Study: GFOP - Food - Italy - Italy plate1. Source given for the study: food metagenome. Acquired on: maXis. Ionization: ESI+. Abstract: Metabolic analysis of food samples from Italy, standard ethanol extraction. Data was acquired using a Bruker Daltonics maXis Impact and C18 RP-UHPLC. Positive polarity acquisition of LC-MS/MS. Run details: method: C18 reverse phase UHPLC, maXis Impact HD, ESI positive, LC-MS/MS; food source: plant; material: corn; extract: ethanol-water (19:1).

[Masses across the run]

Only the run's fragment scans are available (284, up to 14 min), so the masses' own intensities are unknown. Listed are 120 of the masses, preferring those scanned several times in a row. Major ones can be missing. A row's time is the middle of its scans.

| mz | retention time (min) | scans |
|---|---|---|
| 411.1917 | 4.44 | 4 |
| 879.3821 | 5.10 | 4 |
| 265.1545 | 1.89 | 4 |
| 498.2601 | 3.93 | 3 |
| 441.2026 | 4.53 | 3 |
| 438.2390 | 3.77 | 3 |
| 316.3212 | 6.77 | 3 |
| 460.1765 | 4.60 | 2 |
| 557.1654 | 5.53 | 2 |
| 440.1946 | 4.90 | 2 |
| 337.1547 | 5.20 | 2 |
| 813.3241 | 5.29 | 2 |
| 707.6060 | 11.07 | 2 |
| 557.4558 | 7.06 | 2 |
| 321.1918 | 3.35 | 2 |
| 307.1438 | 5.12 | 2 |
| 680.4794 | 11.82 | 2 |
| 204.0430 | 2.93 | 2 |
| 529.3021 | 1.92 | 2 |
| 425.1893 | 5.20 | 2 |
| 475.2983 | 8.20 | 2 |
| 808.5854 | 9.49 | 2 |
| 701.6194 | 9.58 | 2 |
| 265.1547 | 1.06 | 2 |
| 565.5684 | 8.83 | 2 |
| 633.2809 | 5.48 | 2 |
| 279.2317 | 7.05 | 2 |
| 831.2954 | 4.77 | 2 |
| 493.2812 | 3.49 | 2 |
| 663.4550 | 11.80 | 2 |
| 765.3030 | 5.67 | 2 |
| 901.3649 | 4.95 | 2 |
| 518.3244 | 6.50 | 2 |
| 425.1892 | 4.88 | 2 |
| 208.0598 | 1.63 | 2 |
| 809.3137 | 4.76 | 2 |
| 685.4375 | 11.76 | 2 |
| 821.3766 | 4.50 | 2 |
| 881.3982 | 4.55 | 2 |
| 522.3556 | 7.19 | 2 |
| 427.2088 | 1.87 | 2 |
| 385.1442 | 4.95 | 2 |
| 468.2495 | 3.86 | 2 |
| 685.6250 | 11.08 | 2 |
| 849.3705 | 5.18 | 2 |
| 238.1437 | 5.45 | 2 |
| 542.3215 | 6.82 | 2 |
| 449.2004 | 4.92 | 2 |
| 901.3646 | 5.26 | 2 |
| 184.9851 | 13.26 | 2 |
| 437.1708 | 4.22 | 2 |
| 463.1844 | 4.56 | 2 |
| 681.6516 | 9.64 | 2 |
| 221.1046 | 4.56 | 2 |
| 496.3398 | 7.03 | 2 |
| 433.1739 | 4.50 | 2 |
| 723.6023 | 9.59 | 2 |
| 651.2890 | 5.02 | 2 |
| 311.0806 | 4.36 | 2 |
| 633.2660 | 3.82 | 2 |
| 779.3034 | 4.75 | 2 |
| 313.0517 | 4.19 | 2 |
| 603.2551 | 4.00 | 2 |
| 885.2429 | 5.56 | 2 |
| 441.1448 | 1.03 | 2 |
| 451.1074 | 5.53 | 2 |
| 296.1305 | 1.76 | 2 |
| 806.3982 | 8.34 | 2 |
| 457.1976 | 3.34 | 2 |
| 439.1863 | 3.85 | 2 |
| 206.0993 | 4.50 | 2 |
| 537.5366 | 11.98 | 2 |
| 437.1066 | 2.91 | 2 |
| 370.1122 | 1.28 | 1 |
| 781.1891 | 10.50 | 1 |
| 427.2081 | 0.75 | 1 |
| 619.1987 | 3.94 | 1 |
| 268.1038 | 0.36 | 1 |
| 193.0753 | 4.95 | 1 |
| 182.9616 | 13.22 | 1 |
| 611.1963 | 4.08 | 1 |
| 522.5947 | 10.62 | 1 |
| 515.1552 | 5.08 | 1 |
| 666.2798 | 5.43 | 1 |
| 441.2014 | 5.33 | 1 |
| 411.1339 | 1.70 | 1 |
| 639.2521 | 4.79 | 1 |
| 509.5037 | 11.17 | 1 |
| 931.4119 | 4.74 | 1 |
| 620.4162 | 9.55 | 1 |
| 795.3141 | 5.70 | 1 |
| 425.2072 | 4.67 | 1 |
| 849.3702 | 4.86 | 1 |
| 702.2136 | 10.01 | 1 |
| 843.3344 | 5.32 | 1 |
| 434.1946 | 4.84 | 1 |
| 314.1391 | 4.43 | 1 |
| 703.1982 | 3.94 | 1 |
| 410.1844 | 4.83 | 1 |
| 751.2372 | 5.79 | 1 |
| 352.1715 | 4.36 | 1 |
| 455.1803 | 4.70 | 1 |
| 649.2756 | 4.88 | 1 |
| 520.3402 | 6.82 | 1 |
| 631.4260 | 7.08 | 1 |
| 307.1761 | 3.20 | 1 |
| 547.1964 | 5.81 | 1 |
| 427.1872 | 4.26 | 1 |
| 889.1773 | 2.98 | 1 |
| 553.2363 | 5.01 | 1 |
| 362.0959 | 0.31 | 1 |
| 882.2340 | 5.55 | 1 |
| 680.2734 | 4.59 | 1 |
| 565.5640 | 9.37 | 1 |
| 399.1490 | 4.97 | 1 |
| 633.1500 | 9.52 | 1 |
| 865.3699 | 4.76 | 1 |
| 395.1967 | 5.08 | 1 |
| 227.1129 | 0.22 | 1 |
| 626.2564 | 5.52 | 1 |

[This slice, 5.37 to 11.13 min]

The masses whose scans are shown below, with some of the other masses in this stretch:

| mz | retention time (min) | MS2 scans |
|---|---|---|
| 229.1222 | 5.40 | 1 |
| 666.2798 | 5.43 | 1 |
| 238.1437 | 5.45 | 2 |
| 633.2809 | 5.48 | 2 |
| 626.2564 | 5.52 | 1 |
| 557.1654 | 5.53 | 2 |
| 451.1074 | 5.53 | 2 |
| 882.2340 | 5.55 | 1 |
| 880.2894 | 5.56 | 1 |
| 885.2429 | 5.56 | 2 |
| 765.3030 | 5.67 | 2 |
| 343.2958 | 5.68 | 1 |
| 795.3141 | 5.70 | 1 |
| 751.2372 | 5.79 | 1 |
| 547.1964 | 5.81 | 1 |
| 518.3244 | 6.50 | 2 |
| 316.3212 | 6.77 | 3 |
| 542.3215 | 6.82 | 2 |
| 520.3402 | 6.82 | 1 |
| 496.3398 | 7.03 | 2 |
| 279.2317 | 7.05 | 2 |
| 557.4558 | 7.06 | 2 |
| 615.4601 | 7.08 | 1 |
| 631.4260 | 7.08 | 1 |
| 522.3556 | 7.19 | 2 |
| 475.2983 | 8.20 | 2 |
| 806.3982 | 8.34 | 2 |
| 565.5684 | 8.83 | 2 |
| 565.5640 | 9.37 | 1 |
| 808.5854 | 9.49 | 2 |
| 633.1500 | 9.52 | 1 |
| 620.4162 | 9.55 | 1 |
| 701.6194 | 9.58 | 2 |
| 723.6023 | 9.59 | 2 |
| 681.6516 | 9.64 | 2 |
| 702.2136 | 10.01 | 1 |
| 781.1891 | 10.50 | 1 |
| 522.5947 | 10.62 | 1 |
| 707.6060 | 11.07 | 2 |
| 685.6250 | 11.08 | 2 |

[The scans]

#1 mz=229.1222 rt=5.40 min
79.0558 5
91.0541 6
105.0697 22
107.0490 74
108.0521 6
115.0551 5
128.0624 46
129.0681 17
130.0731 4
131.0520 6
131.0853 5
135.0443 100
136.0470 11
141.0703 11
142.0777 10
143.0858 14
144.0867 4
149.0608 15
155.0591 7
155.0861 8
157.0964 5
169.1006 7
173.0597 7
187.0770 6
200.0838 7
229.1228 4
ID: The ion is C15H17O2+. (p = 0.99).
Fragment ions:
  91.0541 = C7H7+
  105.0697 = C8H9+
  107.0490 = C7H7O+
  128.0624 = C10H8+•
  131.0853 = C10H11+ (loss of C5H6O2)
  135.0443 = C8H7O2+ (loss of C7H10)
  141.0703 = C11H9+ (loss of C4H8O2)
  142.0777 = C11H10+•
  143.0858 = C11H11+ (loss of C4H6O2)
  155.0861 = C12H11+ (loss of C3H6O2)
  169.1006 = C13H13+ (loss of C2H4O2)
  173.0597 = C11H9O2+ (loss of C4H8)
  229.1228 = C15H17O2+ precursor

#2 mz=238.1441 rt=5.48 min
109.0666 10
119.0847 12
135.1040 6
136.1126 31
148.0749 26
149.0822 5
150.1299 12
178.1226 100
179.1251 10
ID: Likely formula C13H19NO3 ([M+H]+, ion C13H20NO3+). (p = 0.89).
Fragment ions:
  119.0847 = C9H11+
  136.1126 = C9H14N+
  148.0749 = C9H10NO+ (loss of C4H10O2)
  178.1226 = C11H16NO+ (loss of C2H4O2)

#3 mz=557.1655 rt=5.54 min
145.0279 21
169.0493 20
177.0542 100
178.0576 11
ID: The ion is C28H29O12+. (p = 0.91).
Fragment ions:
  145.0279 = C9H5O2+
  169.0493 = C8H9O4+

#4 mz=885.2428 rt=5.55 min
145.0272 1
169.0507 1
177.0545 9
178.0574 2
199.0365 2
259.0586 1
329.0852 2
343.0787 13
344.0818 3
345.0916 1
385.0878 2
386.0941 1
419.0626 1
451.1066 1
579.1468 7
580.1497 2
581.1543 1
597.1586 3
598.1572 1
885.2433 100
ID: [M+Na]+ of C40H46O21: COc1cc(C=CC(=O)OCC2OC(COC(C)=O)(OC3OC(COC(C)=O)C(OC(C)=O)C(O)C3OC(C)=O)C(OC(=O)C=Cc3ccc(O)c(OC)c3)C2O)ccc1O, or an isomer much like it. (p = 0.97). Class: Carboxylic acids and derivatives.
Fragment ions:
  145.0272 = C9H5O2+
  199.0365 = C10H8NaO3+
  259.0586 = C14H11O5+
  329.0852 = C14H17O9+
  343.0787 = C16H16NaO7+
  345.0916 = C25H13O2+
  385.0878 = C18H18NaO8+
  419.0626 = C10H20NaO16+
  885.2433 = C40H46NaO21+ precursor
Ranked candidates for C40H46O21 [M+Na]+:
  COc1cc(C=CC(=O)OCC2OC(COC(C)=O)(OC3OC(COC(C)=O)C(OC(C)=O)C(O)C3OC(C)=O)C(OC(=O)C=Cc3ccc(O)c(OC)c3)C2O)ccc1O (0.18)
  COc1cc(C=CC(=O)OCC2OC(COC(C)=O)(OC3OC(COC(C)=O)C(O)C(OC(C)=O)C3OC(C)=O)C(OC(=O)C=Cc3ccc(O)c(OC)c3)C2O)ccc1O (0.10)
  COc1cc(C=CC(=O)OCC2OC(COC(C)=O)(OC3OC(COC(C)=O)C(OC(C)=O)C(OC(C)=O)C3O)C(OC(=O)C=Cc3ccc(O)c(OC)c3)C2O)ccc1O (0.06)
  COc1cc(C=CC(=O)OCC2OC(CO)(OC3OC(COC(C)=O)C(OC(C)=O)C(O)C3OC(C)=O)C(OC(=O)C=Cc3ccc(OC(C)=O)c(OC)c3)C2O)ccc1O (in silico) (0.04)
  not listed (0.62)

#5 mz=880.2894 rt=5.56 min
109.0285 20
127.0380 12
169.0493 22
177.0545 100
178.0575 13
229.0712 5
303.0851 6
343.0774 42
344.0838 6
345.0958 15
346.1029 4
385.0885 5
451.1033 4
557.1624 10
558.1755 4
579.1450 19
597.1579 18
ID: Elutes with scan 4, and the two masses fit one molecule, C40H46O21, as [M+Na]+ there and [M+NH4]+ here. [M+NH4]+ of C40H46O21: COc1cc(C=CC(=O)OCC2OC(COC(C)=O)(OC3OC(COC(C)=O)C(OC(C)=O)C(O)C3OC(C)=O)C(OC(=O)C=Cc3ccc(O)c(OC)c3)C2O)ccc1O, or an isomer much like it. (p = 0.93). Class: Carboxylic acids and derivatives.
Fragment ions:
  109.0285 = C6H5O2+
  127.0380 = C6H7O3+
  169.0493 = C8H9O4+
  229.0712 = C10H13O6+
  303.0851 = C16H15O6+
  345.0958 = C18H17O7+
  557.1624 = C28H29O12+
  597.1579 = C30H29O13+
Ranked candidates for C40H46O21 [M+NH4]+:
  COc1cc(C=CC(=O)OCC2OC(COC(C)=O)(OC3OC(COC(C)=O)C(OC(C)=O)C(O)C3OC(C)=O)C(OC(=O)C=Cc3ccc(O)c(OC)c3)C2O)ccc1O (0.40)
  COc1cc(C=CC(=O)OCC2OC(COC(C)=O)(OC3OC(COC(C)=O)C(O)C(OC(C)=O)C3OC(C)=O)C(OC(=O)C=Cc3ccc(O)c(OC)c3)C2O)ccc1O (0.23)
  COc1cc(C=CC(=O)OCC2OC(COC(C)=O)(OC3OC(COC(C)=O)C(OC(C)=O)C(OC(C)=O)C3O)C(OC(=O)C=Cc3ccc(O)c(OC)c3)C2O)ccc1O (0.17)
  not listed (0.20)

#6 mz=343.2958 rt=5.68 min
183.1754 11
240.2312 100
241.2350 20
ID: The ion is C19H39N2O3+. (p = 1.00). Class: Carboxylic acids and derivatives.
Fragment ions:
  240.2312 = C15H30NO+

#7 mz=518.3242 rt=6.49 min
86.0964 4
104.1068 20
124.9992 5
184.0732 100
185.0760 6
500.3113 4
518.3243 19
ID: Level 3: LPC 18:3 | C26H48NO7P | [M+H]+.
Fragment ions:
  86.0964 = C5H12N+
  104.1068 = C5H14NO+
  124.9992 = C2H6O4P+
  184.0732 = C5H15NO4P+
  500.3113 = C26H47NO6P+ (loss of H2O)
  518.3243 = C26H49NO7P+ precursor

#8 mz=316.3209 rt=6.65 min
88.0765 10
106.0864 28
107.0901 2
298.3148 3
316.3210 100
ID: The ion is C19H42NO2+. A better scan would help confirm this. (p = 0.98)

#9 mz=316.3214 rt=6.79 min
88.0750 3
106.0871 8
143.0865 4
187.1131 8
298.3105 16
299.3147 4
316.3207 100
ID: Tentative composition C19H42NO2+. A better scan would help confirm this.

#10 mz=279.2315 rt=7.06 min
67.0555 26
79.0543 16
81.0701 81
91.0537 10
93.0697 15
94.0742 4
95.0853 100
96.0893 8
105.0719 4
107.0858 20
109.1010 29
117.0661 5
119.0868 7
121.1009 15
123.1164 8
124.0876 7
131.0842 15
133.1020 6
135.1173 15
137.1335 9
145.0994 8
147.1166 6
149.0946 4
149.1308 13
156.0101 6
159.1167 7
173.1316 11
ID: The ion is C18H31O2+. (p = 1.00). Class: Fatty Acyls.
Fragment ions:
  79.0543 = C6H7+
  81.0701 = C6H9+
  91.0537 = C7H7+
  93.0697 = C7H9+
  95.0853 = C7H11+
  107.0858 = C8H11+
  109.1010 = C8H13+
  121.1009 = C9H13+
  123.1164 = C9H15+
  135.1173 = C10H15+
  147.1166 = C11H15+

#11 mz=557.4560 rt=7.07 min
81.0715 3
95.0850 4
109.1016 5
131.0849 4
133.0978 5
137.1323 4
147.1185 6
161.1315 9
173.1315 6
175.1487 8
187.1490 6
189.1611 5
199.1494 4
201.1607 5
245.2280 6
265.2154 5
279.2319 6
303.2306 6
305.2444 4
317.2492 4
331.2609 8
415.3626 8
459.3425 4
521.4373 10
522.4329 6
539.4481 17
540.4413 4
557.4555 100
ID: Tentative composition C36H61O4+. Another ion of the same compound would help confirm this.

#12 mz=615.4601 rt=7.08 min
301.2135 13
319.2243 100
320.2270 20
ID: The ion is C36H64NaO6+. (p = 0.96). Class: Fatty Acyls.
Fragment ions:
  301.2135 = C18H30NaO2+
  319.2243 = C18H32NaO3+

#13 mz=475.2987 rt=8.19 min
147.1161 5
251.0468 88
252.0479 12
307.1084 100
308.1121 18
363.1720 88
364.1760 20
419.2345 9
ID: Likely formula C28H43O4P ([M+H]+, ion C28H44O4P+). (p = 0.90).
Fragment ions:
  147.1161 = C11H15+
  251.0468 = C12H12O4P+
  307.1084 = C16H20O4P+
  363.1720 = C20H28O4P+
  419.2345 = C24H36O4P+ (loss of C4H8)

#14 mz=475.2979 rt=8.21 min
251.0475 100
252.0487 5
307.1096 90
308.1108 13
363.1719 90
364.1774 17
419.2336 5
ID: Likely formula C28H43O4P ([M+H]+, ion C28H44O4P+). (p = 0.90). Class: Organic phosphoric acids and derivatives.
Fragment ions:
  307.1096 = C16H20O4P+
  363.1719 = C20H28O4P+
  419.2336 = C24H36O4P+ (loss of C4H8)

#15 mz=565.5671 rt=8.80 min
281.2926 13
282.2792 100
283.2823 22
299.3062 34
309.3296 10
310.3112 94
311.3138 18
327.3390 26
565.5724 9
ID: Likely formula C36H72N2O2 ([M+H]+, ion C36H73N2O2+).

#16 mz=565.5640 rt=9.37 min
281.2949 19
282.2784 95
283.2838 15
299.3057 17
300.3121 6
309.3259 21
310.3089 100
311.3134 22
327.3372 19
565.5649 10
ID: Likely formula C36H72N2O2 ([M+H]+, ion C36H73N2O2+). (p = 0.99). Class: Fatty Acyls.
Fragment ions:
  281.2949 = C18H37N2+
  282.2784 = C18H36NO+
  299.3057 = C18H39N2O+
  309.3259 = C20H41N2+
  310.3089 = C20H40NO+
  327.3372 = C20H43N2O+
  565.5649 = C36H73N2O2+ precursor
Ranked candidates for C36H72N2O2 [M+H]+:
  N-[2-(hexadecanoylamino)ethyl]octadecanamide, CCCCCCCCCCCCCCCCCC(=O)NCCNC(=O)CCCCCCCCCCCCCCC (0.59)
  not listed (0.41)

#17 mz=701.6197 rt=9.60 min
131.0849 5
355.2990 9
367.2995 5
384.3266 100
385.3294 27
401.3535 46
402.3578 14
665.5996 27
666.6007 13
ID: Tentative composition C44H81N2O4+. (p = 0.67). Class: Fatty Acyls.
Fragment ions:
  131.0849 = C10H11+
  355.2990 = C25H39O+
  367.2995 = C26H39O+
  384.3266 = C26H42NO+
  401.3535 = C26H45N2O+
Ranked candidates for C44H80N2O4 [M+H]+:
  CCCCCCC(O)CCCCCCCCCCC(=O)NCc1cccc(CNC(=O)CCCCCCCCCCC(O)CCCCCC)c1 (0.28)
  CCCCCCC(O)CCCCCCCCCCC(=O)NCc1ccc(CNC(=O)CCCCCCCCCCC(O)CCCCCC)cc1 (0.17)
  CCCCCCCC(O)CCCCCCCCCC(=O)NCc1cccc(CNC(=O)CCCCCCCCCC(O)CCCCCCC)c1 (0.03)
  not listed (0.52)

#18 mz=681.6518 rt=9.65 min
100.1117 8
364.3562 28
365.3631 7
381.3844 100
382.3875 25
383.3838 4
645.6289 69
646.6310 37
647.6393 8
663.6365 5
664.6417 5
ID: Tentatively CCCCCCC(O)CCCCCCCCCCC(=O)NCCCCCCNC(=O)CCCCCCCCCCC(O)CCCCCC or a related isomer (C42H84N2O4, [M+H]+). (p = 0.51). Class: Fatty Acyls.
Fragment ions:
  100.1117 = C6H14N+
  364.3562 = C24H46NO+
  381.3844 = C24H49N2O+
  645.6289 = C42H81N2O2+ (loss of 2 H2O)
  663.6365 = C42H83N2O3+ (loss of H2O)

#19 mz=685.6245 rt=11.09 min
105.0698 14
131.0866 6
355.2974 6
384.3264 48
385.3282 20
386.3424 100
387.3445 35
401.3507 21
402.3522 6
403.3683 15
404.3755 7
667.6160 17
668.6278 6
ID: Tentative composition C44H81N2O3+. (p = 0.59).
Fragment ions:
  105.0698 = C8H9+
  355.2974 = C25H39O+
  384.3264 = C26H42NO+
  386.3424 = C26H44NO+
  401.3507 = C26H45N2O+
  403.3683 = C26H47N2O+
Ranked candidates for C44H80N2O3 [M+H]+:
  CCCCCCCCCCCCCCCCCC(=O)NCc1cccc(CNC(=O)CCCCCCCCCCC(O)CCCCCC)c1 (0.26)
  not listed (0.74)

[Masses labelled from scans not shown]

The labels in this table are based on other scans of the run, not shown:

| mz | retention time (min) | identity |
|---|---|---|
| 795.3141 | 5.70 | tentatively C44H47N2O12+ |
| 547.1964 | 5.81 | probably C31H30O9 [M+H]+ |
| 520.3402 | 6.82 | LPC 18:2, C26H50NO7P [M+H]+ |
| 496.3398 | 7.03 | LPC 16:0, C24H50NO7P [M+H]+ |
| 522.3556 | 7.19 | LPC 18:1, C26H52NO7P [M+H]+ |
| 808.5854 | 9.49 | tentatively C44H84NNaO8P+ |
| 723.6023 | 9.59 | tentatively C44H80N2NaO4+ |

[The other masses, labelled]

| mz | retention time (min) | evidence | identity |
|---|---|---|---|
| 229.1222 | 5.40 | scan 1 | C15H17O2+ |
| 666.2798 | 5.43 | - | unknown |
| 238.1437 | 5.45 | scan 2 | probably C13H19NO3 [M+H]+ |
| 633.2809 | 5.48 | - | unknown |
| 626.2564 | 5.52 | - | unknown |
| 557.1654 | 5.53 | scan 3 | C28H29O12+ |
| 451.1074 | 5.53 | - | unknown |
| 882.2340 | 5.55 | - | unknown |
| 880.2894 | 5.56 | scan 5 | COc1cc(C=CC(=O)OCC2OC(COC(C)=O)(OC3OC(COC(C)=O)C(OC(C)=O)C(O)C3OC(C)=O)C(OC(=O)C=Cc3ccc(O)c(OC)c3)C2O)ccc1O or an isomer, C40H46O21 [M+NH4]+ |
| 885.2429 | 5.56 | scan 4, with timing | probably [M+Na]+ of the molecule that gives 880.2894 (C40H46O21) |
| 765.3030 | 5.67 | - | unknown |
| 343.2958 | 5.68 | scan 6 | C19H39N2O3+ |
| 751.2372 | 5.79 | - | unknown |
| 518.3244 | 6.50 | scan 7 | LPC 18:3, C26H48NO7P [M+H]+ |
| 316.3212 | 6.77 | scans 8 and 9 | probably C19H42NO2+ |
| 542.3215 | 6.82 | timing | probably [M+Na]+ of the molecule that gives 520.3402 (LPC 18:2) |
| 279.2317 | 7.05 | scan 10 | C18H31O2+ |
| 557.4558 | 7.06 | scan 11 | tentatively C36H61O4+ |
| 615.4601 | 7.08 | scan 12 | C36H64NaO6+ |
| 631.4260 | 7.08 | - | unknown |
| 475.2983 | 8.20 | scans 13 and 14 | probably C28H43O4P [M+H]+ |
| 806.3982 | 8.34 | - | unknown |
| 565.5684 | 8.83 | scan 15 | probably C36H72N2O2 [M+H]+ |
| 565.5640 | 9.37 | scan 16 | probably C36H72N2O2 [M+H]+ |
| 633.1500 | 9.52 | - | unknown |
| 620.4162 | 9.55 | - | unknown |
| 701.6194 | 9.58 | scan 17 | tentatively C44H81N2O4+ |
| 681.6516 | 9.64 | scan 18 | tentatively CCCCCCC(O)CCCCCCCCCCC(=O)NCCCCCCNC(=O)CCCCCCCCCCC(O)CCCCCC or an isomer, C42H84N2O4 [M+H]+, usually a lab contaminant |
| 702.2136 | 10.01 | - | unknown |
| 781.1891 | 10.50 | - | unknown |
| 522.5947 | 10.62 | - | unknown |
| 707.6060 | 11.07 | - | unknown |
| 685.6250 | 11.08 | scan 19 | tentatively C44H81N2O3+ |

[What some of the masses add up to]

- At 5.56 min, 2 masses probably come from one molecule, COc1cc(C=CC(=O)OCC2OC(COC(C)=O)(OC3OC(COC(C)=O)C(OC(C)=O)C(O)C3OC(C)=O)C(OC(=O)C=Cc3ccc(O)c(OC)c3)C2O)ccc1O or an isomer (C40H46O21): 880.2894 [M+NH4]+ and 885.2429 [M+Na]+.
- At 6.82 min, 2 masses probably come from one molecule, LPC 18:2 (C26H50NO7P): 520.3402 [M+H]+ and 542.3215 [M+Na]+.